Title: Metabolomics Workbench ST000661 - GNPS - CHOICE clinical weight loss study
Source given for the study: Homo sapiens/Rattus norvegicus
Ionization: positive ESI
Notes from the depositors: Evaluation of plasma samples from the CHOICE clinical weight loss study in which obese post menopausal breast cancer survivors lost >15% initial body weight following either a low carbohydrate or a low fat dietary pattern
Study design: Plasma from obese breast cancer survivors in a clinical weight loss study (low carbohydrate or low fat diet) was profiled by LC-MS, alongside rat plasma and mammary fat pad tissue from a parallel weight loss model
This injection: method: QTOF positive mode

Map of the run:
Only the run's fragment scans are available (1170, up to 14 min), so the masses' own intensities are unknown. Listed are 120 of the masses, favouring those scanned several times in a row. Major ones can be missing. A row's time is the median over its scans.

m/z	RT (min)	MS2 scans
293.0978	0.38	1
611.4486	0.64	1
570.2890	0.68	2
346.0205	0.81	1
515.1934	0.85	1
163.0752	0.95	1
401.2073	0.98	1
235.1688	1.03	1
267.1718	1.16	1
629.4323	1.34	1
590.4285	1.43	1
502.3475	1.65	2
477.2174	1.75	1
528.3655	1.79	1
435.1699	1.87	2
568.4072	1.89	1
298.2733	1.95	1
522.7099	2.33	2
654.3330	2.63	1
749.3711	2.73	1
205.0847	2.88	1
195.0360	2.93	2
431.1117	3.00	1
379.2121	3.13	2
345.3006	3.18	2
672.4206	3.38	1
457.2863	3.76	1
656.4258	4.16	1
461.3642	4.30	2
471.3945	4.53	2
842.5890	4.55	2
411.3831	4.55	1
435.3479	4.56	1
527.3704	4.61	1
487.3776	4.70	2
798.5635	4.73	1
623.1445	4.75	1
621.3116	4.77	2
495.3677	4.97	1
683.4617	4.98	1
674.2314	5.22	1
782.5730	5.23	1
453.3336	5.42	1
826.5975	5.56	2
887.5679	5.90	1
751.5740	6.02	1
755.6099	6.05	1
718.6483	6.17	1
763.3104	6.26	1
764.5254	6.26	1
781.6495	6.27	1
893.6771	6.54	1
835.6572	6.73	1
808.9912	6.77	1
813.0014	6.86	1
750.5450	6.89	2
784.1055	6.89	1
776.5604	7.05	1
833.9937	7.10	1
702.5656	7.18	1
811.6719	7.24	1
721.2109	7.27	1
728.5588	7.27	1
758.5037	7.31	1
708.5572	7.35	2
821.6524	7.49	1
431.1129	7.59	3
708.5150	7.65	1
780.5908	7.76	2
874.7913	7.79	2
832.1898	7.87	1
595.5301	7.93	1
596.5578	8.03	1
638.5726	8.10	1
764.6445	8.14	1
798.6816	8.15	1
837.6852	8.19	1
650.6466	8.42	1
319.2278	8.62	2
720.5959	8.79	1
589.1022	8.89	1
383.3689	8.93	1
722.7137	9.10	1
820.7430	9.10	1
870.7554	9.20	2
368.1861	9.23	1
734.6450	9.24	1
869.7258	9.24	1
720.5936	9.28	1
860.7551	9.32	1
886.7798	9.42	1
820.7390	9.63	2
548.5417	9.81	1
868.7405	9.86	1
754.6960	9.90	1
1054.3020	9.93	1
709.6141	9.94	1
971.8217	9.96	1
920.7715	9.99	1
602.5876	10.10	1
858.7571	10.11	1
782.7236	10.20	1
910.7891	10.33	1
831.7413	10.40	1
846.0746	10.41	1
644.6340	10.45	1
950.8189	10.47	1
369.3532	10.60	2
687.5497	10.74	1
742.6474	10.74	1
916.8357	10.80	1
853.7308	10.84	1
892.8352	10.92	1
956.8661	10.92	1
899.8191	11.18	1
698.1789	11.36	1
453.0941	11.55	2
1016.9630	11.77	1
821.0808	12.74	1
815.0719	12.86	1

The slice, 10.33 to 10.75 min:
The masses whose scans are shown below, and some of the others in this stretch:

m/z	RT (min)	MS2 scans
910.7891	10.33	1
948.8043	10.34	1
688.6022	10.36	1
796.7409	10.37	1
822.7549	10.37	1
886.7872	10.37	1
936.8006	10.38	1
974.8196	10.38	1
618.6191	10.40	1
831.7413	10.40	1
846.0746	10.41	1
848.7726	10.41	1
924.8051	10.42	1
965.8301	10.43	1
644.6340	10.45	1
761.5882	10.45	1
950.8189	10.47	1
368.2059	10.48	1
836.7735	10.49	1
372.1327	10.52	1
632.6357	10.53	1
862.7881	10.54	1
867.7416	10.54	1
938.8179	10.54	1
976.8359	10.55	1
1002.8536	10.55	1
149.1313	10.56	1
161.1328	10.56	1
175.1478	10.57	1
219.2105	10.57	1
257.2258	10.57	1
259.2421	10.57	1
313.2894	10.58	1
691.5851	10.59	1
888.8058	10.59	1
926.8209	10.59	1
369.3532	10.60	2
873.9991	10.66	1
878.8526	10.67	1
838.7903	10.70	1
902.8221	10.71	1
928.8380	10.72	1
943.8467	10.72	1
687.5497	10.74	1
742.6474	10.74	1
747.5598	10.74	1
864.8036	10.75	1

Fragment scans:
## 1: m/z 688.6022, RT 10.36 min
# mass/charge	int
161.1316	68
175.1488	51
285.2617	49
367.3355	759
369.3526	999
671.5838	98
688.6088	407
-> cholesteryl ester; CE 20:5; C47H74O2; [M+NH4]+.
Annotated peaks: 688.6088 C47H78NO2+ precursor; 369.3526 C27H45+; 367.3355 C27H43+; 175.1488 C13H19+; 161.1316 C12H17+

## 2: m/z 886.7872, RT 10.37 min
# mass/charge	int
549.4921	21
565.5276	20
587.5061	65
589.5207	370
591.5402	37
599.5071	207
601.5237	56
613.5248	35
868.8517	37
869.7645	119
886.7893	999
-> triacylglycerol; TG 53:4; C56H100O6; [M+NH4]+.
Annotated peaks: 886.7893 C56H104NO6+ precursor; 869.7645 C56H101O6+ (loss of NH3); 613.5248 C40H69O4+; 601.5237 C39H69O4+; 599.5071 C39H67O4+; 591.5402 C38H71O4+; 589.5207 C38H69O4+; 587.5061 C38H67O4+; 549.4921 C35H65O4+

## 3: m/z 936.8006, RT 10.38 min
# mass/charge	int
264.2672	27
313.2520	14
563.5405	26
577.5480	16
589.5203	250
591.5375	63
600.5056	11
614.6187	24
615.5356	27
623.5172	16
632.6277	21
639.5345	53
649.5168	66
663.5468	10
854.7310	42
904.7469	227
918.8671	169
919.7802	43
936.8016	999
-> Level 3: TG 57:7 | C60H102O6 | [M+NH4]+.
Annotated peaks: 936.8016 C60H106NO6+ precursor; 919.7802 C60H103O6+ (loss of NH3); 854.7310 C54H96NO6+ (loss of C6H10); 649.5168 C43H69O4+; 639.5345 C42H71O4+; 615.5356 C40H71O4+; 591.5375 C38H71O4+; 589.5203 C38H69O4+; 563.5405 C37H71O3+; 313.2520 C22H33O+; 264.2672 C18H34N+

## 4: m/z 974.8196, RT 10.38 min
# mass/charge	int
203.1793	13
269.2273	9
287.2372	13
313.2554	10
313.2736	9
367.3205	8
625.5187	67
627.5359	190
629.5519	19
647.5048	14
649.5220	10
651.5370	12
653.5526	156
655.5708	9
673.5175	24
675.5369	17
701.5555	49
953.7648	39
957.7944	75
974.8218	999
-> triacylglycerol; TG 60:9; C63H104O6; [M+NH4]+. Sum composition; the individual chains are not resolved.
Annotated peaks: 974.8218 C63H108NO6+ precursor; 957.7944 C63H105O6+ (loss of NH3); 701.5555 C47H73O4+; 675.5369 C45H71O4+; 673.5175 C45H69O4+; 655.5708 C43H75O4+; 653.5526 C43H73O4+; 651.5370 C43H71O4+; 649.5220 C43H69O4+; 647.5048 C43H67O4+; 629.5519 C41H73O4+; 627.5359 C41H71O4+; 625.5187 C41H69O4+; 367.3205 C23H43O3+; 313.2736 C19H37O3+; 313.2554 C22H33O+; 287.2372 C20H31O+; 269.2273 C20H29+; 203.1793 C15H23+

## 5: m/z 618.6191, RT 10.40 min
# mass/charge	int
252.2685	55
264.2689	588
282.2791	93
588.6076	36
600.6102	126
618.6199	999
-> Fragments are those of a ceramide. Mass fits Cer 18:1;O2/23:0, C41H81NO3, as [M+H-H2O]+.
Annotated peaks: 618.6199 C41H80NO2+ precursor; 600.6102 C41H78NO+ (loss of H2O); 588.6076 C40H78NO+ (loss of CH2O); 282.2791 C18H36NO+; 264.2689 C18H34N+; 252.2685 C17H34N+

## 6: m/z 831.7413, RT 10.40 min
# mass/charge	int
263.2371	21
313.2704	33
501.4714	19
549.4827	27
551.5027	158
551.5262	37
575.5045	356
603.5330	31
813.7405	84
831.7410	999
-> Likely formula C53H98O6 ([M+H]+, ion C53H99O6+). Class: Glycerolipids.
Annotated peaks: 831.7410 C53H99O6+ precursor; 813.7405 C53H97O5+ (loss of H2O); 603.5330 C39H71O4+; 575.5045 C37H67O4+; 551.5027 C35H67O4+; 501.4714 C34H61O2+; 263.2371 C18H31O+

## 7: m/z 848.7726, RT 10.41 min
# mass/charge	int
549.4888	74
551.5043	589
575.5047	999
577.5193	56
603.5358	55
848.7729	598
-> Appears at about the same time as scan 6, and together they fit one molecule, C53H98O6, as [M+H]+ there and [M+NH4]+ here. triacylglycerol; TG 50:2; C53H98O6; [M+NH4]+.
Annotated peaks: 848.7729 C53H102NO6+ precursor; 603.5358 C39H71O4+; 577.5193 C37H69O4+; 575.5047 C37H67O4+; 551.5043 C35H67O4+; 549.4888 C35H65O4+

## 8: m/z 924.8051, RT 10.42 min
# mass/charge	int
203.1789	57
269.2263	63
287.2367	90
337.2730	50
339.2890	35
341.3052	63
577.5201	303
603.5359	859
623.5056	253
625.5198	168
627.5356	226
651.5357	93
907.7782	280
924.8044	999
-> Lipid: TG 56:6 (C59H102O6, [M+NH4]+).
Annotated peaks: 924.8044 C59H106NO6+ precursor; 907.7782 C59H103O6+ (loss of NH3); 651.5357 C43H71O4+; 627.5356 C41H71O4+; 625.5198 C41H69O4+; 623.5056 C41H67O4+; 603.5359 C39H71O4+; 577.5201 C37H69O4+; 341.3052 C21H41O3+; 339.2890 C21H39O3+; 337.2730 C21H37O3+; 287.2367 C20H31O+; 269.2263 C20H29+; 203.1789 C15H23+

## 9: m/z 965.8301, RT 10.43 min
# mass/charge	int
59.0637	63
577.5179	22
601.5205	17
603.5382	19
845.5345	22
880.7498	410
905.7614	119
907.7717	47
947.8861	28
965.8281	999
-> Ion formula probably C61H109N2O6+. This ion alone may not settle the call.
Annotated peaks: 965.8281 C61H109N2O6+ precursor; 907.7717 C59H103O6+ (loss of C2H6N2); 905.7614 C59H101O6+ (loss of C2H8N2); 880.7498 C60H98NO3+; 603.5382 C39H71O4+

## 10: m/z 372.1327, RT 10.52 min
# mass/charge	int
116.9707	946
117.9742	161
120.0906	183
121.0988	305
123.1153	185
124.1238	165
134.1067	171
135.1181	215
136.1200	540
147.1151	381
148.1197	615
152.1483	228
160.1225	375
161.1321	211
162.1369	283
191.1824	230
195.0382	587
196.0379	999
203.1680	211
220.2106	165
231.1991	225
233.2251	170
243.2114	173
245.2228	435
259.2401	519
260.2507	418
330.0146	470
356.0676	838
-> Low-mass fragments fit 135.1181 C10H15+.

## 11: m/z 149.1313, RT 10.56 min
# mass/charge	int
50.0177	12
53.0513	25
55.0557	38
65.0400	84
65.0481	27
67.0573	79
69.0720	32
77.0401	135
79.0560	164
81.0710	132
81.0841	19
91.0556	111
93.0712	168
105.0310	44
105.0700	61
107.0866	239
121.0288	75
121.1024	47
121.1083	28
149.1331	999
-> The ion is C11H17+.
Annotated peaks: 149.1331 C11H17+ precursor; 121.1024 C9H13+ (loss of C2H4); 107.0866 C8H11+ (loss of C3H6); 105.0700 C8H9+ (loss of C3H8); 93.0712 C7H9+ (loss of C4H8); 91.0556 C7H7+ (loss of C4H10); 81.0710 C6H9+ (loss of C5H8); 77.0401 C6H5+ (loss of C5H12); 65.0400 C5H5+ (loss of C6H12); 55.0557 C4H7+ (loss of C7H10)

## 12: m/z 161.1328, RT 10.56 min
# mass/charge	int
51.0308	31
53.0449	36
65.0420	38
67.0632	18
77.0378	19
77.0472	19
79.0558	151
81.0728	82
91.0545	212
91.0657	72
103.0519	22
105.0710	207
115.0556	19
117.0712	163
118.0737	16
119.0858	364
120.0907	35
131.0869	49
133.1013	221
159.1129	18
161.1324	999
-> The ion is C12H17+.
Ranked candidates for C12H18O [M+H-H2O]+: CC1(C)C2CC=C(C3(O)CC3)C1C2 0.12; 2-ethenyl-6-ethylidenebicyclo[2.2.2]octan-2-ol, C=CC1(O)CC2CCC1C(=CC)C2 0.08; none of these 0.80
Annotated peaks: 161.1324 C12H17+ precursor; 133.1013 C10H13+ (loss of C2H4); 131.0869 C10H11+ (loss of C2H6); 119.0858 C9H11+ (loss of C3H6); 117.0712 C9H9+ (loss of C3H8); 105.0710 C8H9+ (loss of C4H8); 91.0545 C7H7+ (loss of C5H10); 79.0558 C6H7+ (loss of C6H10); 77.0378 C6H5+ (loss of C6H12)

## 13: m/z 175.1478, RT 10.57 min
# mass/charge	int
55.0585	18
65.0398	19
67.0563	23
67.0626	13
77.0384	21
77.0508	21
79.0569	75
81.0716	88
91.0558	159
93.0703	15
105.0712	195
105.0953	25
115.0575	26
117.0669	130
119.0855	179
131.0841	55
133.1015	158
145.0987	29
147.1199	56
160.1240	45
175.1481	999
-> The ion is C13H19+. This scan alone may not settle the call.
Annotated peaks: 175.1481 C13H19+ precursor; 133.1015 C10H13+ (loss of C3H6); 119.0855 C9H11+ (loss of C4H8); 105.0712 C8H9+ (loss of C5H10); 93.0703 C7H9+ (loss of C6H10); 91.0558 C7H7+ (loss of C6H12); 77.0384 C6H5+ (loss of C7H14); 65.0398 C5H5+ (loss of C8H14)

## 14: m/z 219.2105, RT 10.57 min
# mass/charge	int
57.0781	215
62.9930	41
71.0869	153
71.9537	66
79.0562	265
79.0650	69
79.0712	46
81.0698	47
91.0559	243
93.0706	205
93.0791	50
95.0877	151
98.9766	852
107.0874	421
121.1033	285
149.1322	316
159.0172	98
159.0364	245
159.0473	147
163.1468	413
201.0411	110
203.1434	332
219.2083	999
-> Neutral losses: C4H8 to 163.1468. Low-mass fragments fit 93.0706 C7H9+, 81.0698 C6H9+, 71.0869 C5H11+.

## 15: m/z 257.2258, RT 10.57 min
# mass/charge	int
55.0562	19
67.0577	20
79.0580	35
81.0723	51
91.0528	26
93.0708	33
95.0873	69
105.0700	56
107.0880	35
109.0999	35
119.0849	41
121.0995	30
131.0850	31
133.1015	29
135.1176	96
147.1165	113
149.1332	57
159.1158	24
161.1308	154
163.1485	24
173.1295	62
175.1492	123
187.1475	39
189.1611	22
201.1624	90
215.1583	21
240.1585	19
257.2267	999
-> The ion is C19H29+.

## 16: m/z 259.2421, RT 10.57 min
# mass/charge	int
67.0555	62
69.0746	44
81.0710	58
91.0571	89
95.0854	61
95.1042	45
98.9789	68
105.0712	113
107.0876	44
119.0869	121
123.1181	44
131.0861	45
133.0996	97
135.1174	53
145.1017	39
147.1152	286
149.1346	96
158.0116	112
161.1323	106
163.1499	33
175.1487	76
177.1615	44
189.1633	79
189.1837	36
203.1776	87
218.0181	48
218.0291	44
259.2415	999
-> Ion formula probably C19H31+. This scan alone may not settle the call.

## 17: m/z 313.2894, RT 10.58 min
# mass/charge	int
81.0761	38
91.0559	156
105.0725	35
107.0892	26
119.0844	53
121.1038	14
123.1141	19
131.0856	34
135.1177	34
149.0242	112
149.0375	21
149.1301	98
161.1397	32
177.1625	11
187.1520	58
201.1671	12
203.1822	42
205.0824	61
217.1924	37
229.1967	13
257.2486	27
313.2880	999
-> Ion formula probably C23H37+. This scan alone may not settle the call.

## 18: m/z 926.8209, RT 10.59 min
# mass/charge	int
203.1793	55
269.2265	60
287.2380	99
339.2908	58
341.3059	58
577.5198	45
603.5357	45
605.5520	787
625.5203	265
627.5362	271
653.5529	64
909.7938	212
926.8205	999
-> triacylglycerol; TG 56:5; C59H104O6; [M+NH4]+.
Annotated peaks: 926.8205 C59H108NO6+ precursor; 909.7938 C59H105O6+ (loss of NH3); 653.5529 C43H73O4+; 627.5362 C41H71O4+; 625.5203 C41H69O4+; 605.5520 C39H73O4+; 603.5357 C39H71O4+; 577.5198 C37H69O4+; 341.3059 C21H41O3+; 339.2908 C21H39O3+; 287.2380 C20H31O+; 269.2265 C20H29+; 203.1793 C15H23+

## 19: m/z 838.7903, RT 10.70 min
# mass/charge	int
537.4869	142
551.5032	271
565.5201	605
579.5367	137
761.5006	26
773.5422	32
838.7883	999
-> Lipid: TG 49:0 (C52H100O6, [M+NH4]+). Only the total of carbons and double bonds is known.
Annotated peaks: 838.7883 C52H104NO6+ precursor; 579.5367 C37H71O4+; 565.5201 C36H69O4+; 551.5032 C35H67O4+; 537.4869 C34H65O4+

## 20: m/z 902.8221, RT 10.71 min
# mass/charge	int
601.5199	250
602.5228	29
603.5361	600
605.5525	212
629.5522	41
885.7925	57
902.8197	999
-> Lipid: TG 54:3 (C57H104O6, [M+NH4]+). Only the total of carbons and double bonds is known.
Annotated peaks: 902.8197 C57H108NO6+ precursor; 885.7925 C57H105O6+ (loss of NH3); 629.5522 C41H73O4+; 605.5525 C39H73O4+; 603.5361 C39H71O4+; 601.5199 C39H69O4+

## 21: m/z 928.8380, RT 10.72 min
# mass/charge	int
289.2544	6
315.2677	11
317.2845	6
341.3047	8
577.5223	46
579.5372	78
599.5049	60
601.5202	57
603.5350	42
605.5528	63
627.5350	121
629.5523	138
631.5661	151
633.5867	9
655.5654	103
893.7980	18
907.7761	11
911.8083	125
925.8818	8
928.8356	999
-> Lipid: TG 56:4 (C59H106O6, [M+NH4]+).
Annotated peaks: 928.8356 C59H110NO6+ precursor; 911.8083 C59H107O6+ (loss of NH3); 893.7980 C59H105O5+ (loss of H2O + NH3); 655.5654 C43H75O4+; 633.5867 C41H77O4+; 631.5661 C41H75O4+; 629.5523 C41H73O4+; 627.5350 C41H71O4+; 605.5528 C39H73O4+; 603.5350 C39H71O4+; 601.5202 C39H69O4+; 599.5049 C39H67O4+; 579.5372 C37H71O4+; 577.5223 C37H69O4+; 341.3047 C21H41O3+; 317.2845 C22H37O+; 315.2677 C22H35O+; 289.2544 C20H33O+

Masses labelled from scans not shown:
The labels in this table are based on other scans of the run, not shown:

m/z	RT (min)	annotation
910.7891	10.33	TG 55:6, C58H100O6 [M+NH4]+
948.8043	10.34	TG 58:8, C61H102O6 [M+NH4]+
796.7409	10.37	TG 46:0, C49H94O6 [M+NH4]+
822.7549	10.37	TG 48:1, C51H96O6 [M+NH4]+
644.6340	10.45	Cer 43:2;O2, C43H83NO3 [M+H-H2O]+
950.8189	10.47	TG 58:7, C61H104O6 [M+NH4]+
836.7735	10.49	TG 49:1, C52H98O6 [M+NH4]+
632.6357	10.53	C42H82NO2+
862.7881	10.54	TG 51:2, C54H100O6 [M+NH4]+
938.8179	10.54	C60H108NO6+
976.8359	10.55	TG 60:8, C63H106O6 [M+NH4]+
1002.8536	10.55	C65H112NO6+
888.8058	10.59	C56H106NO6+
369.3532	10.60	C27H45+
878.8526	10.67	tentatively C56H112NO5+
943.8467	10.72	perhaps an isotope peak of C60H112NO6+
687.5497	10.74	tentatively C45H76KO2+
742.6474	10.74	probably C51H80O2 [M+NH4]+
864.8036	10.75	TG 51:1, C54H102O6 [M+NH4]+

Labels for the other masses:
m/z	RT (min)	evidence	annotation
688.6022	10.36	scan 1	CE 20:5, C47H74O2 [M+NH4]+
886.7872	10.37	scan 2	TG 53:4, C56H100O6 [M+NH4]+
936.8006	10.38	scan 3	TG 57:7, C60H102O6 [M+NH4]+
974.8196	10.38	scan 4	TG 60:9, C63H104O6 [M+NH4]+
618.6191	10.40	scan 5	Cer 18:1;O2/23:0, C41H81NO3 [M+H-H2O]+
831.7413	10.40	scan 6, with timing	probably [M+H]+ of the molecule that gives 848.7726 (TG 50:2)
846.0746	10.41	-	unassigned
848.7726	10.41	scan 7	TG 50:2, C53H98O6 [M+NH4]+
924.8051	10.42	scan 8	TG 56:6, C59H102O6 [M+NH4]+
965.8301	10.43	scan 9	tentatively C61H109N2O6+
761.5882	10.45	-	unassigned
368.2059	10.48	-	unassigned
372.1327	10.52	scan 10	unassigned
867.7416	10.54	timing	probably [M+Na]+ of the molecule that gives 862.7881 (TG 51:2)
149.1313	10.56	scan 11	C11H17+
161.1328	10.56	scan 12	C12H17+
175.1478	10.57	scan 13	probably C13H19+
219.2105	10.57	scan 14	unassigned
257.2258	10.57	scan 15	probably C19H29+
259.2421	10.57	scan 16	tentatively C19H31+
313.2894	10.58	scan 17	tentatively C23H37+
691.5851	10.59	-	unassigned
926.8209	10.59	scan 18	TG 56:5, C59H104O6 [M+NH4]+
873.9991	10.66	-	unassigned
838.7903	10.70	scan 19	TG 49:0, C52H100O6 [M+NH4]+
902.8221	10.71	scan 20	TG 54:3, C57H104O6 [M+NH4]+
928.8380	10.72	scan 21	TG 56:4, C59H106O6 [M+NH4]+
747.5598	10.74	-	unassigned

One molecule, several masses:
- At 10.41 min, 2 masses probably come from one molecule, TG 50:2 (C53H98O6): 848.7726 [M+NH4]+ and 831.7413 [M+H]+.
- At 10.54 min, 2 masses probably come from one molecule, TG 51:2 (C54H100O6): 862.7881 [M+NH4]+ and 867.7416 [M+Na]+.